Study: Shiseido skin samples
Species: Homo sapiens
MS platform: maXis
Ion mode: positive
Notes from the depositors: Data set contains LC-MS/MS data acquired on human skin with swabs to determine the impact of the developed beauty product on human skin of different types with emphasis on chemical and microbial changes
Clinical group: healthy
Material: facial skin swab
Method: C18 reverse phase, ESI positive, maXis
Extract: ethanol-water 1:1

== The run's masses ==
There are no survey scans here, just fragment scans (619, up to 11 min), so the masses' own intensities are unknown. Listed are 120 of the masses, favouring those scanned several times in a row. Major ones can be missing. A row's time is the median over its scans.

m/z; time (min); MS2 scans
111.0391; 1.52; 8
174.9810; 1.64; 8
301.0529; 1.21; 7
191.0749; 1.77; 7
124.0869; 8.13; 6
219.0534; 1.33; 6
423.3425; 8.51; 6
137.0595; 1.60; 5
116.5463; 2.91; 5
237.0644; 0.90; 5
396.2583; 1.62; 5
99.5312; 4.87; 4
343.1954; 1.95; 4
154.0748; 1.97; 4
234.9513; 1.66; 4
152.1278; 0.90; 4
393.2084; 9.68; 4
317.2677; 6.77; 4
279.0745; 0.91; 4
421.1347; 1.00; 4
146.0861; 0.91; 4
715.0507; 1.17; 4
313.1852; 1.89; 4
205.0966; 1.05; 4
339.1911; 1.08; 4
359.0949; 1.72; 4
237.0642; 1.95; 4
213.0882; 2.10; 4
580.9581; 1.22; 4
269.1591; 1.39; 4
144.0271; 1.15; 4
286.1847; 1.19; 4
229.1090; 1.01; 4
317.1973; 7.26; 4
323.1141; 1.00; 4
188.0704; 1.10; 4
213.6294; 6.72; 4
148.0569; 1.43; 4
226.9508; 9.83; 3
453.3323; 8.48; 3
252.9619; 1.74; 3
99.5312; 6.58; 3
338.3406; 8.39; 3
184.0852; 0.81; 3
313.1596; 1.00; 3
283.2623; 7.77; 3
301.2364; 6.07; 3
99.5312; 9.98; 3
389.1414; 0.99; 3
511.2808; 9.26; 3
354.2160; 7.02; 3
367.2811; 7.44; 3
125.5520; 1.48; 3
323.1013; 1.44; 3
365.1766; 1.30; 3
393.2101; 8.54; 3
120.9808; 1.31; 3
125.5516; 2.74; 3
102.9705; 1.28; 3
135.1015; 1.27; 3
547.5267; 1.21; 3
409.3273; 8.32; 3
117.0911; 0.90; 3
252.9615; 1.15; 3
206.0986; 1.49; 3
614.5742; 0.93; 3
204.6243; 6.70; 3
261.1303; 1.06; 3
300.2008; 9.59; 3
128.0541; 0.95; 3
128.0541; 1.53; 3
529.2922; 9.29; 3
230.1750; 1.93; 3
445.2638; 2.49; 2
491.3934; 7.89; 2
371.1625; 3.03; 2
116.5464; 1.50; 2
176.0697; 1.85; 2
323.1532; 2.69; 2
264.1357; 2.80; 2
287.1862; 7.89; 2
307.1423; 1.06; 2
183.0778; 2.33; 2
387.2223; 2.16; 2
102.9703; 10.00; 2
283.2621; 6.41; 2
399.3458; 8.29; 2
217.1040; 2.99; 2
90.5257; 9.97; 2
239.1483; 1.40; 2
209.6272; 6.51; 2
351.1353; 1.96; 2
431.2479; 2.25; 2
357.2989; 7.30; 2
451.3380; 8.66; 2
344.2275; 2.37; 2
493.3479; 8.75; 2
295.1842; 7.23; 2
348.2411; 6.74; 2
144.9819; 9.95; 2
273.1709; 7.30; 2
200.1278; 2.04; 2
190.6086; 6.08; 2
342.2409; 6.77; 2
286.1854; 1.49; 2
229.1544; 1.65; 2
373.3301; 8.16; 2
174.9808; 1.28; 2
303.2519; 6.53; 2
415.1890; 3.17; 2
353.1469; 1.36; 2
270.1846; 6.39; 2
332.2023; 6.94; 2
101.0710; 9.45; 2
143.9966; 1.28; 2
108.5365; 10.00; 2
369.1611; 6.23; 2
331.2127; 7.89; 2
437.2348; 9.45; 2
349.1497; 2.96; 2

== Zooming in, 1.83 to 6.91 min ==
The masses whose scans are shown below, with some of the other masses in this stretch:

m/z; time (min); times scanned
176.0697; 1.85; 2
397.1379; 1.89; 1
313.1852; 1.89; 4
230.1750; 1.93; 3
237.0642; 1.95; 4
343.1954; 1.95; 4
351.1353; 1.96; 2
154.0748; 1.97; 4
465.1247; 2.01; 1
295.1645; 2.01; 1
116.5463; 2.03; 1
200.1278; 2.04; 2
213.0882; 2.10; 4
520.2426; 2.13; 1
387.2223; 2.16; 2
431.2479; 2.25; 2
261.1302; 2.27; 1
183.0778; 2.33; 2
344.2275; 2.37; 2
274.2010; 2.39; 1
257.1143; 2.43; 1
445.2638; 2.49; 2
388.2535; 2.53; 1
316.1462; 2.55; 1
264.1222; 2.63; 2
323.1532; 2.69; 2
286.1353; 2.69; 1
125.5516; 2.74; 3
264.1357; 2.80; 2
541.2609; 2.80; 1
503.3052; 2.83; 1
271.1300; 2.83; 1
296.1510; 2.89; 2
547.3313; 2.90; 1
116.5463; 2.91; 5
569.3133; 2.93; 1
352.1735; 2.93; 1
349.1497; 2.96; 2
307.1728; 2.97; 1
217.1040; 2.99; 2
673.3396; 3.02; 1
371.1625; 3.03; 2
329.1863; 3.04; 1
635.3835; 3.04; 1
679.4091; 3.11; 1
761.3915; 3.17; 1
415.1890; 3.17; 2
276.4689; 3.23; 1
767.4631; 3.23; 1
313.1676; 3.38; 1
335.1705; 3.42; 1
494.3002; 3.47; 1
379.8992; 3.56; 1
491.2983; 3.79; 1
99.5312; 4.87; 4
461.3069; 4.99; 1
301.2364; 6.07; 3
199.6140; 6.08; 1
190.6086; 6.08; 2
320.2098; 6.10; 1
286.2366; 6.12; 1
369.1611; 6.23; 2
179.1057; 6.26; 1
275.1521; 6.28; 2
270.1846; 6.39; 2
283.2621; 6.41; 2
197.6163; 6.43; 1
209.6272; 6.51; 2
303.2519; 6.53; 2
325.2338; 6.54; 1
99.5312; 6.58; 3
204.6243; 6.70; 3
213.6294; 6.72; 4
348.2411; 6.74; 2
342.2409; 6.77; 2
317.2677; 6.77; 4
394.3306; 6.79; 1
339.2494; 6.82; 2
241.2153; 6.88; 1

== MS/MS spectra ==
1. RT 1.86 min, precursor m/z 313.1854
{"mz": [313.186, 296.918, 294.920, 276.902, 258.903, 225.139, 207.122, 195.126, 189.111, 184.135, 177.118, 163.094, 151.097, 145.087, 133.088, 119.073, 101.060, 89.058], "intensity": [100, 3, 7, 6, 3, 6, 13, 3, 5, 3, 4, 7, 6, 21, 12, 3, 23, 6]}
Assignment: Ion formula probably C13H29O8+. A better scan would help confirm this.

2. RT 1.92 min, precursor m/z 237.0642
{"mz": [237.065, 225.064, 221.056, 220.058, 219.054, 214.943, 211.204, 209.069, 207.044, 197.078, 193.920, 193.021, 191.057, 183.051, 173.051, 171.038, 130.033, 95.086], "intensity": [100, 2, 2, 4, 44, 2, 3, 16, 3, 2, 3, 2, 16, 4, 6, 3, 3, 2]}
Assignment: Ion formula probably C14H9N2O2+. A better scan would help confirm this.
Assigned peaks: m/z 237.065 precursor | m/z 209.069 C13H9N2O+ (loss of CO)

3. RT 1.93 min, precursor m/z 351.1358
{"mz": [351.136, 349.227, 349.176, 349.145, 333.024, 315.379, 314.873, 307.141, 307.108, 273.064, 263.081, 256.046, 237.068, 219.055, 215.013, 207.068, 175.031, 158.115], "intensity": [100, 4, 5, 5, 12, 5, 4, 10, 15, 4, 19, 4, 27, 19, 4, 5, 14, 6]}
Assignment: Formula candidates: C20H19N2O4+, score 0.16.

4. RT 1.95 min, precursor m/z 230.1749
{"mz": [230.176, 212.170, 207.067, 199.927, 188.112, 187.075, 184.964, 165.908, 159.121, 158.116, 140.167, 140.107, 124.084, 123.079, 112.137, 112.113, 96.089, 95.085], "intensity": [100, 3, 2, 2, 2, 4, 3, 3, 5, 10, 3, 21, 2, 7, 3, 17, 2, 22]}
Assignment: C12H24NO3+; most likely C12H23NO3 as [M+H]+. No structure assigned. Class: Carboxylic acids and derivatives. A better scan would help confirm this.
Assigned peaks: m/z 230.176 precursor | m/z 158.116 C8H16NO2+ (loss of C4H8O) | m/z 140.107 C8H14NO+ (loss of C4H10O2) | m/z 123.079 C8H11O+ | m/z 112.113 C7H14N+ | m/z 95.085 C7H11+

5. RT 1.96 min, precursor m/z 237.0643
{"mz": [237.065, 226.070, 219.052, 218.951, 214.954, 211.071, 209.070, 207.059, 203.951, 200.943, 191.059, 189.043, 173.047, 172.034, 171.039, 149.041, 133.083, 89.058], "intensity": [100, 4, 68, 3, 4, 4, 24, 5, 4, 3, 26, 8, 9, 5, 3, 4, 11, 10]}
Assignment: Likely metal adduct ion.

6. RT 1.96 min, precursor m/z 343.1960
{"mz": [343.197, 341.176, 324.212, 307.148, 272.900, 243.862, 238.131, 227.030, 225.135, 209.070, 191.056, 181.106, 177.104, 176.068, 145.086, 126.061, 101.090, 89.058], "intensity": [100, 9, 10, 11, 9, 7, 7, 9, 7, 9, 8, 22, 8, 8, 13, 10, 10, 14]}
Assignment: Low-mass fragments fit 89.058 C4H9O2+. Often a marker: 89.058 (polyethylene glycol unit); isomers are possible.

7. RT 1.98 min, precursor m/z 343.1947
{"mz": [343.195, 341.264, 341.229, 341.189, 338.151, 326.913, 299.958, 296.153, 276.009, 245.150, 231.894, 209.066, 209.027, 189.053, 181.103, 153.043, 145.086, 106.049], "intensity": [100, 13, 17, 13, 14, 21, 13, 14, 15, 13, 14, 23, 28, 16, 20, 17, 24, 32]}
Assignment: Low-mass fragments fit 106.049 C3H8NO3+.

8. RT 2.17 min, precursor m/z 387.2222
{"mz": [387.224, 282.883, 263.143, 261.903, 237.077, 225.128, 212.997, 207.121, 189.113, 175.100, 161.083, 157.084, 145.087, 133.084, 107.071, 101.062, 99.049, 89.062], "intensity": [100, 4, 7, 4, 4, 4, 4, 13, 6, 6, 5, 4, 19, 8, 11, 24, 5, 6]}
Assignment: Low-mass fragments fit 101.062 C5H9O2+.

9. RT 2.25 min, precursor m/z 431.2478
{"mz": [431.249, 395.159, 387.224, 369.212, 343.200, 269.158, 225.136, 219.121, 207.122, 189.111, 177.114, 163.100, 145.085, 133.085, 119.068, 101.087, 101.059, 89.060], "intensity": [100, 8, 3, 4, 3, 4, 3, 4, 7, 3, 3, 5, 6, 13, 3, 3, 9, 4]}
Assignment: Low-mass fragments fit 89.060 C4H9O2+. Often a marker: 89.060 (polyethylene glycol unit); isomers are possible.

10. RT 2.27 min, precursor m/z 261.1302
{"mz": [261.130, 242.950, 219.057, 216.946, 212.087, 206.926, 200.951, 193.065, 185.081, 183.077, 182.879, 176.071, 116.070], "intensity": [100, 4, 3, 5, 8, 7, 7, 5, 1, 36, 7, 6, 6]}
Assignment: Ion formula probably C10H22NaO6+. Another ion of the same compound would help confirm this.

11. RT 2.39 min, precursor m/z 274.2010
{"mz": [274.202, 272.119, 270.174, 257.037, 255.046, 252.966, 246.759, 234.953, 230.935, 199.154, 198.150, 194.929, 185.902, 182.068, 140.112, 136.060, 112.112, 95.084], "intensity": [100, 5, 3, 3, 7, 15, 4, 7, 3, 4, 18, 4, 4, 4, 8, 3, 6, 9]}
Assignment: Ion formula probably C14H28NO4+.

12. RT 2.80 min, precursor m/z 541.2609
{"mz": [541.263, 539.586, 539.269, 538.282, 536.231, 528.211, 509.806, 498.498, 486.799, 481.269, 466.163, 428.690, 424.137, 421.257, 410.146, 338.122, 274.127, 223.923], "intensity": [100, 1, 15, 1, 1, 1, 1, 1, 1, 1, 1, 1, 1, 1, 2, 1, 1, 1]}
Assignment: Ion formula probably C22H46KO12+. Another ion of the same compound would help confirm this.

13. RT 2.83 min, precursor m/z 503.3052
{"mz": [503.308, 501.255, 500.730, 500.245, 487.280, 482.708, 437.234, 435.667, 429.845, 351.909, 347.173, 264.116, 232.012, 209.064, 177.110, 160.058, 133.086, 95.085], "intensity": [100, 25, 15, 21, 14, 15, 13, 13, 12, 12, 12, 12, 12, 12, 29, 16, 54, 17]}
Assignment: [M+H]+ of C22H46O12, probably undecaethylene glycol, OCCOCCOCCOCCOCCOCCOCCOCCOCCOCCOCCO.

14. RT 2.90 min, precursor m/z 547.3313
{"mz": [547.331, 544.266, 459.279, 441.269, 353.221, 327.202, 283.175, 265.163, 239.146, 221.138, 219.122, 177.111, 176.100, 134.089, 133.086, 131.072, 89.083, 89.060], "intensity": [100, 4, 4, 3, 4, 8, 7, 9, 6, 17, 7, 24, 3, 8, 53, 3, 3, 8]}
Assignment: Tentatively dodecaethylene glycol, OCCOCCOCCOCCOCCOCCOCCOCCOCCOCCOCCOCCO (C24H50O13, [M+H]+). Class: Organooxygen compounds.
Chance of each structure for C24H50O13 [M+H]+: dodecaethylene glycol, OCCOCCOCCOCCOCCOCCOCCOCCOCCOCCOCCOCCO 0.67 | other 0.33
Assigned peaks: m/z 547.331 precursor | m/z 459.279 C20H43O11+ (loss of C4H8O2) | m/z 441.269 C20H41O10+ | m/z 353.221 C16H33O8+ | m/z 327.202 C14H31O8+ | m/z 283.175 C12H27O7+ | m/z 265.163 C12H25O6+ | m/z 239.146 C10H23O6+ | m/z 221.138 C10H21O5+ | m/z 219.122 C10H19O5+ | m/z 177.111 C8H17O4+ | m/z 133.086 C6H13O3+ | m/z 131.072 C6H11O3+ | m/z 89.060 C4H9O2+

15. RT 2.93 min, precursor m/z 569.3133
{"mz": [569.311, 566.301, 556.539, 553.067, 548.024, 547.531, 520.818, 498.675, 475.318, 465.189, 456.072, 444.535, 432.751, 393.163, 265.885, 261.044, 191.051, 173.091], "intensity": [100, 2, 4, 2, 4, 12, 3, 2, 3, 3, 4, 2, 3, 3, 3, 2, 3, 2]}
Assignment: Elutes with scan 14, and the two masses fit one molecule, C24H50O13, as [M+H]+ there and [M+Na]+ here. So this ion is probably C24H50NaO13+.

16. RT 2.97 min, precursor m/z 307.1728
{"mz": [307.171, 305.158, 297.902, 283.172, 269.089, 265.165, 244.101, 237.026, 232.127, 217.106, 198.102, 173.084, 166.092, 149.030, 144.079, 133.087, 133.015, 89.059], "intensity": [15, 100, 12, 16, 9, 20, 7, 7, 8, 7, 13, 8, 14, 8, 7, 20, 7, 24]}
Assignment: Neutral losses: C2H2O to 265.165. Low-mass fragments fit 89.059 C4H9O2+. Often a marker: 89.059 (polyethylene glycol unit); isomers are possible.

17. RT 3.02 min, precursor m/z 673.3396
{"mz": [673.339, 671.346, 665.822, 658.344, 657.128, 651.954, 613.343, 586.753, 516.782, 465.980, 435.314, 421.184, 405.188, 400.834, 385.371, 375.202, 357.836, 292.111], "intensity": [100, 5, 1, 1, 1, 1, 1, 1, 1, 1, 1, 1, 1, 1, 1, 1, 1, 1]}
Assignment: Ion formula probably C28H58KO15+. Another ion of the same compound would help confirm this.

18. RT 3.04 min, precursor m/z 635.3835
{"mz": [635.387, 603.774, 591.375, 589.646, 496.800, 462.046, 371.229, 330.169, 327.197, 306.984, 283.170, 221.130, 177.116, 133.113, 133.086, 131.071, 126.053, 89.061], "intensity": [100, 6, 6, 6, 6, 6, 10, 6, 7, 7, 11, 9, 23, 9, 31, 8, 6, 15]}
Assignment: [M+H]+ of C28H58O15, probably HO-PEG14-OH, OCCOCCOCCOCCOCCOCCOCCOCCOCCOCCOCCOCCOCCOCCO.

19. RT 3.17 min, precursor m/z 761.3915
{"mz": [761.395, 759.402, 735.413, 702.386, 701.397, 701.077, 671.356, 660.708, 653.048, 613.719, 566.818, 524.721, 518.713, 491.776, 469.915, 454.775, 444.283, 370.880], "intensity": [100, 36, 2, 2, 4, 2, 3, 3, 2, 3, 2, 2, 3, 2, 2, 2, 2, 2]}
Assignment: Ion formula probably C32H66KO17+. Another ion of the same compound would help confirm this.

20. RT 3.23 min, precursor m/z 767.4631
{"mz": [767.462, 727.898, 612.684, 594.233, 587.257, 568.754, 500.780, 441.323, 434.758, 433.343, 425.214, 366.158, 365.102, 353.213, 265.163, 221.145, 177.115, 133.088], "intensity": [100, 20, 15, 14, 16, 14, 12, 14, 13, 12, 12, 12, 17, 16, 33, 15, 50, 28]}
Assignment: Ion formula probably C34H71O18+. A better scan would help confirm this. Much of the strong signal is not assigned to this ion.

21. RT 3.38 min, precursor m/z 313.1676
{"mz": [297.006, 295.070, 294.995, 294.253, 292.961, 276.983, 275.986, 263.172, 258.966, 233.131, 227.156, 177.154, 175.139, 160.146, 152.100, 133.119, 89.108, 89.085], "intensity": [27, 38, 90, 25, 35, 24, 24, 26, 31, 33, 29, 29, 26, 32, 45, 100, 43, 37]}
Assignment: Low-mass fragments fit 160.146 C7H18N3O+, 89.108 C4H13N2+.

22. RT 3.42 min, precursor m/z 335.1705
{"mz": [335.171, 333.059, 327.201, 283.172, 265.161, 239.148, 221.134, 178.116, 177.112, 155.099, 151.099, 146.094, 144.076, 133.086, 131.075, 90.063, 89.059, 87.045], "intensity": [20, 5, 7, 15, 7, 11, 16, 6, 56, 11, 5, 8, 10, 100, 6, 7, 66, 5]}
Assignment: Low-mass fragments fit 89.059 C4H9O2+, 87.045 C4H7O2+. Often a marker: 89.059 (polyethylene glycol unit); isomers are possible.

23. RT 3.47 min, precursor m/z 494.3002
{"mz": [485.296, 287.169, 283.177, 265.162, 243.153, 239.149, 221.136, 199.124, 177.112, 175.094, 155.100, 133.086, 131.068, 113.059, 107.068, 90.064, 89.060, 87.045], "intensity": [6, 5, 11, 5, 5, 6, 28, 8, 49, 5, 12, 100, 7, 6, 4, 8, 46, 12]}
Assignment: Low-mass fragments fit 89.060 C4H9O2+, 87.045 C4H7O2+. Often a marker: 89.060 (polyethylene glycol unit); isomers are possible.

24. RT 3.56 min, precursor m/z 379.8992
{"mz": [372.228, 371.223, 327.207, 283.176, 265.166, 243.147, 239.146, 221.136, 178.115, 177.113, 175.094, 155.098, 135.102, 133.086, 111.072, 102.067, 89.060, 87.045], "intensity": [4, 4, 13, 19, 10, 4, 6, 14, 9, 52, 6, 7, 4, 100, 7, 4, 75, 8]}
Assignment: Low-mass fragments fit 89.060 C4H9O2+, 87.045 C4H7O2+. Often a marker: 89.060 (polyethylene glycol unit); isomers are possible.

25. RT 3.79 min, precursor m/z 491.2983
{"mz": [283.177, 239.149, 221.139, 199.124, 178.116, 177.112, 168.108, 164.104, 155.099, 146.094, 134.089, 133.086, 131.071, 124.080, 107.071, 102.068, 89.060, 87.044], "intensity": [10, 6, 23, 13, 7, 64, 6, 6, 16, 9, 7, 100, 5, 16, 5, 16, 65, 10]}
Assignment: Low-mass fragments fit 89.060 C4H9O2+, 87.044 C4H7O2+. Often a marker: 89.060 (polyethylene glycol unit); isomers are possible.

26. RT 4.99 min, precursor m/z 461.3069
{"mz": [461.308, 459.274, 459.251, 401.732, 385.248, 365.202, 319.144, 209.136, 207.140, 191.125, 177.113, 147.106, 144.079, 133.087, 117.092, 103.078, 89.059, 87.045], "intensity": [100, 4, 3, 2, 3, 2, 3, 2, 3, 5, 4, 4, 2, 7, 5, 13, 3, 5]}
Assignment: Low-mass fragments fit 89.059 C4H9O2+, 87.045 C4H7O2+. Often a marker: 89.059 (polyethylene glycol unit); isomers are possible.

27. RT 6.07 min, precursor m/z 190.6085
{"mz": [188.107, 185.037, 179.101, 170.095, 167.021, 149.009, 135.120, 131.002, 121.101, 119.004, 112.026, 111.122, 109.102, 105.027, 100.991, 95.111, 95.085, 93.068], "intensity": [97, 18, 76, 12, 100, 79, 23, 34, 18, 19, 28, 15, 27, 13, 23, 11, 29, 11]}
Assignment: No confident match or formula.

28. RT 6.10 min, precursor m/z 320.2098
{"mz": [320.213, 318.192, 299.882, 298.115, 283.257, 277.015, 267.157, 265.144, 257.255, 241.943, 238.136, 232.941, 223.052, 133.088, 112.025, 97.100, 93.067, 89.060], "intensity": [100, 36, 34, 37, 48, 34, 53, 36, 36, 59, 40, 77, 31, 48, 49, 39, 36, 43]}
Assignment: Low-mass fragments fit 97.100 C7H13+, 89.060 C4H9O2+. Often a marker: 89.060 (polyethylene glycol unit); isomers are possible.

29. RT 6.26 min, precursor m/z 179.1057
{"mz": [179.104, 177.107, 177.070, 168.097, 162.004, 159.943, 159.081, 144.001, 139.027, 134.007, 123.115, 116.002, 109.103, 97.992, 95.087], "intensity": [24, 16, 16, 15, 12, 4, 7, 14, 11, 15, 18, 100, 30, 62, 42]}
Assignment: Low-mass fragments fit 109.103 C8H13+, 95.087 C7H11+.

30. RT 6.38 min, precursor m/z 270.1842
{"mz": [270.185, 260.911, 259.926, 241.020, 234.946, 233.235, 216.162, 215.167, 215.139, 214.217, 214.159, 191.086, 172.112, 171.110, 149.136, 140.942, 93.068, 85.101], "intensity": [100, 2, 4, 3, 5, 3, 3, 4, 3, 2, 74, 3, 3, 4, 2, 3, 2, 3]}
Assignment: C18H24NO+; most likely C18H23NO as [M+H]+. No structure assigned. A better scan would help confirm this.
Assigned peaks: m/z 270.185 precursor | m/z 214.159 C15H20N+ (loss of C3H4O)

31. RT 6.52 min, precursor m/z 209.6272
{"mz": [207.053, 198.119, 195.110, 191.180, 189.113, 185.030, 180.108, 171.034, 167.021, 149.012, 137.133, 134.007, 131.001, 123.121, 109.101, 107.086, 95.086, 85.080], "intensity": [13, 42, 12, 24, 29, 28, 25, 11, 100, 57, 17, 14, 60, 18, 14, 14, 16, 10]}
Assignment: Unassigned.

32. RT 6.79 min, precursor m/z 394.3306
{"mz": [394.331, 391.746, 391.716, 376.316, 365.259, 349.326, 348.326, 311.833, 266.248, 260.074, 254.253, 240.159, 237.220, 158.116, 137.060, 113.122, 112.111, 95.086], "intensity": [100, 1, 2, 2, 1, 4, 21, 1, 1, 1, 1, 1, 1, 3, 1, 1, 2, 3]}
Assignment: Ion formula probably C24H44NO3+.
Assigned peaks: m/z 394.331 precursor | m/z 348.326 C23H42NO+ (loss of CH2O2) | m/z 266.248 C17H32NO+ | m/z 240.159 C13H22NO3+ | m/z 237.220 C16H29O+ | m/z 158.116 C8H16NO2+ | m/z 137.060 C8H9O2+ | m/z 112.111 C7H14N+ | m/z 95.086 C7H11+

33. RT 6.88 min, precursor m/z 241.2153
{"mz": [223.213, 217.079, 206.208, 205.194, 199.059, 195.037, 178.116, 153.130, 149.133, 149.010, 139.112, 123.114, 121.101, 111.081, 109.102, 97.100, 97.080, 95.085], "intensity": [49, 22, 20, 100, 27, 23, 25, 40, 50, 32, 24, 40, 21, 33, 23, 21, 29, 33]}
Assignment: Neutral losses: 2 H2O to 205.194. Low-mass fragments fit 109.102 C8H13+, 97.100 C7H13+.

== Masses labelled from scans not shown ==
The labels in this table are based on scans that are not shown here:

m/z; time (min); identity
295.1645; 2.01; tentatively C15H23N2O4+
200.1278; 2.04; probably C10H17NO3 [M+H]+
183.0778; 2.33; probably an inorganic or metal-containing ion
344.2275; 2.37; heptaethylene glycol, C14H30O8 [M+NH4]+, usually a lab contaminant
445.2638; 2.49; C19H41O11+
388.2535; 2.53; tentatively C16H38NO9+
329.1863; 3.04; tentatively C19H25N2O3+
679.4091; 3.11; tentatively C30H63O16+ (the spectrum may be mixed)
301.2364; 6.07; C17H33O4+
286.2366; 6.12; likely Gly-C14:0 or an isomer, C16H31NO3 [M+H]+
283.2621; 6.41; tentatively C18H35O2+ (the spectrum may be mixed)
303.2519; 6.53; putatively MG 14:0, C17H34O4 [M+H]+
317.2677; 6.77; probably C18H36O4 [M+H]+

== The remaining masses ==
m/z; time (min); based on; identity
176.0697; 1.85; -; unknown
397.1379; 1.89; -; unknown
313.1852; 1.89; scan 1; tentatively C13H29O8+
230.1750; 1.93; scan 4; probably C12H23NO3 [M+H]+
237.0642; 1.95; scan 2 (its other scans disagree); tentatively C14H9N2O2+
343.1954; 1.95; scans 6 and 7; unknown
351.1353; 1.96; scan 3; unknown
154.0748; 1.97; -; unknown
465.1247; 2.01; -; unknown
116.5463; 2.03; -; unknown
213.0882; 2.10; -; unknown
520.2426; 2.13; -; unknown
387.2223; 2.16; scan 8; unknown
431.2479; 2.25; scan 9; unknown
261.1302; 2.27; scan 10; tentatively C10H22NaO6+
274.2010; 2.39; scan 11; tentatively C14H28NO4+
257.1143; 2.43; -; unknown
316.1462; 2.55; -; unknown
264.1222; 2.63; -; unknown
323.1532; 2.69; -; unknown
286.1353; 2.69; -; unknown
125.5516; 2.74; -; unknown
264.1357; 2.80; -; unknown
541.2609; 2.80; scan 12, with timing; probably [M+K]+ of the molecule that gives 503.3052 (likely undecaethylene glycol), usually a lab contaminant
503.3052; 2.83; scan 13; likely undecaethylene glycol, C22H46O12 [M+H]+, usually a lab contaminant
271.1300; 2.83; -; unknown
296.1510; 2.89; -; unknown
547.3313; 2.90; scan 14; tentatively dodecaethylene glycol, C24H50O13 [M+H]+, usually a lab contaminant
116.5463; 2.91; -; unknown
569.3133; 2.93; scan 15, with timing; probably [M+Na]+ of the molecule that gives 547.3313 (tentatively dodecaethylene glycol), usually a lab contaminant
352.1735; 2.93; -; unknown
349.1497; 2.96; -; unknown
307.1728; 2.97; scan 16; unknown
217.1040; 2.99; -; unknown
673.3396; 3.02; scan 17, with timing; probably [M+K]+ of the molecule that gives 635.3835 (likely HO-PEG14-OH), usually a lab contaminant
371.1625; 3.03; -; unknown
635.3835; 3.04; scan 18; likely HO-PEG14-OH, C28H58O15 [M+H]+, usually a lab contaminant
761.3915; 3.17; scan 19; tentatively C32H66KO17+
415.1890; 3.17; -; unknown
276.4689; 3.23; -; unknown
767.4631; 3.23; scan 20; tentatively C34H71O18+ (the spectrum may be mixed)
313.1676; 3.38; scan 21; unknown
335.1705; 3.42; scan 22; unknown
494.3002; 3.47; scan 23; unknown
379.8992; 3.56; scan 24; unknown
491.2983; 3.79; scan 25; unknown
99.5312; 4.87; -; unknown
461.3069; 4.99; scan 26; unknown
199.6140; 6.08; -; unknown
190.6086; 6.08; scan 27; unknown
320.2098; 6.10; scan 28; unknown
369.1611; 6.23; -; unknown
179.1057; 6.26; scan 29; unknown
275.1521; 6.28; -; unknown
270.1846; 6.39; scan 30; probably C18H23NO [M+H]+
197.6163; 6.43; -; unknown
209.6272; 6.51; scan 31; unknown
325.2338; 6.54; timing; probably [M+Na]+ of the molecule that gives 303.2519 (putatively MG 14:0)
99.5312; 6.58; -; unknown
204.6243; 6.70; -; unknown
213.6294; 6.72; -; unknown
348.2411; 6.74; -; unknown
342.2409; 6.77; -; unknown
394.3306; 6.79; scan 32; tentatively C24H44NO3+
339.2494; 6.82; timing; probably [M+Na]+ of the molecule that gives 317.2677 (C18H36O4)
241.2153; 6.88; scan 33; unknown

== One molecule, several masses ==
- At 2.83 min, 2 masses probably come from one molecule, likely undecaethylene glycol (C22H46O12), usually a lab contaminant: 503.3052 [M+H]+ and 541.2609 [M+K]+.
- At 2.90 min, 2 masses probably come from one molecule, tentatively dodecaethylene glycol (C24H50O13), usually a lab contaminant: 547.3313 [M+H]+ and 569.3133 [M+Na]+.
- At 3.04 min, 2 masses probably come from one molecule, likely HO-PEG14-OH (C28H58O15), usually a lab contaminant: 635.3835 [M+H]+ and 673.3396 [M+K]+.
- At 6.53 min, 2 masses probably come from one molecule, putatively MG 14:0 (C17H34O4): 303.2519 [M+H]+ and 325.2338 [M+Na]+.
- At 6.77 min, 2 masses probably come from one molecule, C18H36O4: 317.2677 [M+H]+ and 339.2494 [M+Na]+.